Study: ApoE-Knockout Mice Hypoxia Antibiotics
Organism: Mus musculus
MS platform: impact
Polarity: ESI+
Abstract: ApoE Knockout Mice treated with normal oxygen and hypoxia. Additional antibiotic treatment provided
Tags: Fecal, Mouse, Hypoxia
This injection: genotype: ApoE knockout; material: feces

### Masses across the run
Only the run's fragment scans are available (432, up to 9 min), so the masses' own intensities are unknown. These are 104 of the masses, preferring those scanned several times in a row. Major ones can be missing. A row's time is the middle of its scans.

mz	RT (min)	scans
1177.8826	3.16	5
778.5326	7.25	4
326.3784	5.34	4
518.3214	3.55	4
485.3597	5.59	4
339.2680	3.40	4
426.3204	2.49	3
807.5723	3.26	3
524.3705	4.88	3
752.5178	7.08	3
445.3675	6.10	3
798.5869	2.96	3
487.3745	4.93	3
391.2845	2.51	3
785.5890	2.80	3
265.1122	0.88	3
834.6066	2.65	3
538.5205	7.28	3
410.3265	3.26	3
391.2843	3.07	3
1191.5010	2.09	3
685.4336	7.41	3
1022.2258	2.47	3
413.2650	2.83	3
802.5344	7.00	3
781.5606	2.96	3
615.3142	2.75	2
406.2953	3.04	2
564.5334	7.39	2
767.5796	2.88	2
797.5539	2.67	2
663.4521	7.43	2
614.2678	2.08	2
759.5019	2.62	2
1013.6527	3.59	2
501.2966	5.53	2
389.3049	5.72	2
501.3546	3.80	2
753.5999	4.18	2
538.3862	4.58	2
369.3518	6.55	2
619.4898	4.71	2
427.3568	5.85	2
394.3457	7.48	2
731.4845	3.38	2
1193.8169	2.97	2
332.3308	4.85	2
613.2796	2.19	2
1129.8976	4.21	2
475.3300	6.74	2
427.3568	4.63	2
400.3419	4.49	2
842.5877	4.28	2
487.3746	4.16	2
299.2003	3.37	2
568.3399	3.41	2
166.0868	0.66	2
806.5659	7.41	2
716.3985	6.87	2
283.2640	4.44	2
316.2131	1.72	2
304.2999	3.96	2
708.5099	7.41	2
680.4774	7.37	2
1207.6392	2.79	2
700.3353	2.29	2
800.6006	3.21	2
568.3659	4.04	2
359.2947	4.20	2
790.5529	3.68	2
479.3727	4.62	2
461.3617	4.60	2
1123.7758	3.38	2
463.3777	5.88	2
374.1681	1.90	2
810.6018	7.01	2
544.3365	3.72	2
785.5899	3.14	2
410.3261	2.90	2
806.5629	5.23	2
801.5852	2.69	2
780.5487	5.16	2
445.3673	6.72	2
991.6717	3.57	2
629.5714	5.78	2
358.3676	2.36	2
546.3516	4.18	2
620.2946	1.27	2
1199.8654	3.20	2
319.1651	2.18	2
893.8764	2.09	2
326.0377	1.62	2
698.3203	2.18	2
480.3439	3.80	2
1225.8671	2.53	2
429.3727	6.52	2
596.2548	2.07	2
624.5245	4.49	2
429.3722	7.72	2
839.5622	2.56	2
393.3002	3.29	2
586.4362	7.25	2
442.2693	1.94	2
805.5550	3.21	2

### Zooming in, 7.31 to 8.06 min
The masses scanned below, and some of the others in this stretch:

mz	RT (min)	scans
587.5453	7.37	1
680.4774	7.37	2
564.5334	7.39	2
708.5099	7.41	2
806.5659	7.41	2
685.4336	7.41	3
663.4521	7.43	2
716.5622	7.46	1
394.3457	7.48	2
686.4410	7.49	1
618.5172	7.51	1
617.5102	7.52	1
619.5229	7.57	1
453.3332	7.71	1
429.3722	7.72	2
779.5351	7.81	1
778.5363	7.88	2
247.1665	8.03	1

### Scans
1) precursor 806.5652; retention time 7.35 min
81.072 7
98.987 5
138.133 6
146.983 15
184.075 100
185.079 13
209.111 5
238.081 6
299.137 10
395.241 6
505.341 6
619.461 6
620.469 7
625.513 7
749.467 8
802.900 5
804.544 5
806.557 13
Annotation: Ion C46H81NO8P+, likely [M+H]+ of C46H80NO8P; structure open. Confidence 0.78. Class: Glycerophospholipids.

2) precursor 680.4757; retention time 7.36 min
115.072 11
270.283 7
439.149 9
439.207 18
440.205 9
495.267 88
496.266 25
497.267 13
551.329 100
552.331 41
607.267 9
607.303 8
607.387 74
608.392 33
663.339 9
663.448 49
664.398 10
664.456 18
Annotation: Precursor loses NH3 to 663.448. Tentative composition C42H67NO4P+. Confidence 0.74.

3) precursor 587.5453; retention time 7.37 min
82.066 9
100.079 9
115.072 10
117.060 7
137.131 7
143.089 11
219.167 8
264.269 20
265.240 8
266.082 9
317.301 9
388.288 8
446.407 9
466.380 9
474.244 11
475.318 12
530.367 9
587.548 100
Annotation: Tentative composition C36H72N2NaO2+. Another ion of the same compound would help confirm this.

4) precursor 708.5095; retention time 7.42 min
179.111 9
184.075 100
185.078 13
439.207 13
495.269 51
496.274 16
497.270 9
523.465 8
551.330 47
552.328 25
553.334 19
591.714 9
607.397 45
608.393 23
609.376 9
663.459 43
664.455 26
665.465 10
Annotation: Formula: undetermined. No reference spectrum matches.

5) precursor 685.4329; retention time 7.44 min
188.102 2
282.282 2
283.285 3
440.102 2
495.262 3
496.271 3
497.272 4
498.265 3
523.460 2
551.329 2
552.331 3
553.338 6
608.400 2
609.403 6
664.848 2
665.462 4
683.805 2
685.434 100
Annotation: The ion is C42H63NaO4P+. Another ion of the same compound would help confirm this.

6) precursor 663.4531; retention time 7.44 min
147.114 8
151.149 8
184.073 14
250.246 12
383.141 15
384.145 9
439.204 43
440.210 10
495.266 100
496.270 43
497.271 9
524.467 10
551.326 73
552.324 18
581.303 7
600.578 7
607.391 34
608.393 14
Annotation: C42H63O4P, [M+H]+: Tris(2,4-di-tert-butylphenyl)phosphate or an isomer (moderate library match). CC(C)(C)c1ccc(OP(=O)(Oc2ccc(C(C)(C)C)cc2C(C)(C)C)Oc2ccc(C(C)(C)C)cc2C(C)(C)C)c(C(C)(C)C)c1. Class: Organic acids and derivatives > Organic phosphoric acids and derivatives.

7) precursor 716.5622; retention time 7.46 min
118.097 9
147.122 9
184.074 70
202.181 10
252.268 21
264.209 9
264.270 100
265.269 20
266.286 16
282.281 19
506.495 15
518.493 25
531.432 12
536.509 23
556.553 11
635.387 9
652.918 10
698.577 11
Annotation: Small ions: 118.097 C4H12N3O+. Formula: undetermined. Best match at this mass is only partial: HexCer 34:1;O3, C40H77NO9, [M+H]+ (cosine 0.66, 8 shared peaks).

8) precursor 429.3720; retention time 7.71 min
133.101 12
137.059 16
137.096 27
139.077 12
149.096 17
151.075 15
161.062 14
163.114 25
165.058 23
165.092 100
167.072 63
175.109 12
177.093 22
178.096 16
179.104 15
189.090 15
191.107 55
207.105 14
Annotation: Tentative composition C29H49O2+. Confidence 0.55.

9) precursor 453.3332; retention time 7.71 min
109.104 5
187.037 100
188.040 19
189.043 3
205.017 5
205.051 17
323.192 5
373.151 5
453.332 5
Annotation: Tentative composition C28H46NaO3+. Another ion of the same compound would help confirm this. Confidence 0.78.

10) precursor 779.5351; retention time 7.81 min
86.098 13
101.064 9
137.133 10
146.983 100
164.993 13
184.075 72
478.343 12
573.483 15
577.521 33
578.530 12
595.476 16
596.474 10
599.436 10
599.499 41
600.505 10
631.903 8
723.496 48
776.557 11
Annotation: A weak lead: PC 36:6, C44H76NO8P, [M+H]+. The selected precursor is its M+1 isotope peak. Confidence 0.67.

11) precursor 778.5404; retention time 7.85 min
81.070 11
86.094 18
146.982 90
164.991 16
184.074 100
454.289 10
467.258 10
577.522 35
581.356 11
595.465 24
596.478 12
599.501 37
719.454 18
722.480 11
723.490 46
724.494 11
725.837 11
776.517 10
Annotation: Precursor loses C4H8 to 722.480. Lipid PC 36:6 (C44H76NO8P, [M+H]+); chains and positions are not fixed. This scan alone may not settle the call. Confidence 0.90.

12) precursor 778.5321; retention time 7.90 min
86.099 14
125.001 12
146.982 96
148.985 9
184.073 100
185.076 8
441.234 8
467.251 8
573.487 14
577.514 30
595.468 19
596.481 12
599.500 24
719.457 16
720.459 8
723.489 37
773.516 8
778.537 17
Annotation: Precursor loses C3H9N to 719.457. Peaks explained: 573.487 C37H65O4+, 184.073 C5H15NO4P+. A weak lead: PC 36:6, C44H76NO8P, [M+H]+. Confidence 0.61.

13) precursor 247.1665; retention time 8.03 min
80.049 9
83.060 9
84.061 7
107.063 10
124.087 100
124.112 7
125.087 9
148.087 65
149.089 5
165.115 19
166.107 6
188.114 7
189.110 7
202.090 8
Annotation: Assigned product ions: 165.115 C8H13N4+, 148.087 C8H10N3+, 124.087 C6H10N3+. Tentative composition C12H19N6+. Confidence 0.74.

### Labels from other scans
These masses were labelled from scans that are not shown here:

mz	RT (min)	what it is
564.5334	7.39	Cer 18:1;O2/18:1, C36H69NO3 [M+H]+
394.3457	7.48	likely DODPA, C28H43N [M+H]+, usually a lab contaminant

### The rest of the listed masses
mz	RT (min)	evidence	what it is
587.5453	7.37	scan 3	tentatively C36H72N2NaO2+
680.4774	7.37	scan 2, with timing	probably [M+NH4]+ of the molecule that gives 663.4521 (tentatively Tris(2,4-di-tert-butylphenyl)phosphate or an isomer), usually a lab contaminant
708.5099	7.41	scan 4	unassigned
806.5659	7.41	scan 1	probably C46H80NO8P [M+H]+
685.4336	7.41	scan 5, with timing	probably [M+Na]+ of the molecule that gives 663.4521 (tentatively Tris(2,4-di-tert-butylphenyl)phosphate or an isomer), usually a lab contaminant
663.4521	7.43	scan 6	tentatively Tris(2,4-di-tert-butylphenyl)phosphate or an isomer, C42H63O4P [M+H]+, usually a lab contaminant
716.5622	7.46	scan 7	unassigned
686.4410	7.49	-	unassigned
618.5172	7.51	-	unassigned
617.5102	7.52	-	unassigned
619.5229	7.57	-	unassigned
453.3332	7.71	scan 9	tentatively C28H46NaO3+
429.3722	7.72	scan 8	tentatively C29H49O2+
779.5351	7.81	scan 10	perhaps an isotope peak of C44H77NO8P+
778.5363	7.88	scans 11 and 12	likely PC 36:6, C44H76NO8P [M+H]+
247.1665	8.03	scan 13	tentatively C12H19N6+

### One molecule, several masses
- At 7.43 min, 3 masses probably come from one molecule, tentatively Tris(2,4-di-tert-butylphenyl)phosphate or an isomer (C42H63O4P), usually a lab contaminant: 663.4521 [M+H]+, 685.4336 [M+Na]+ and 680.4774 [M+NH4]+.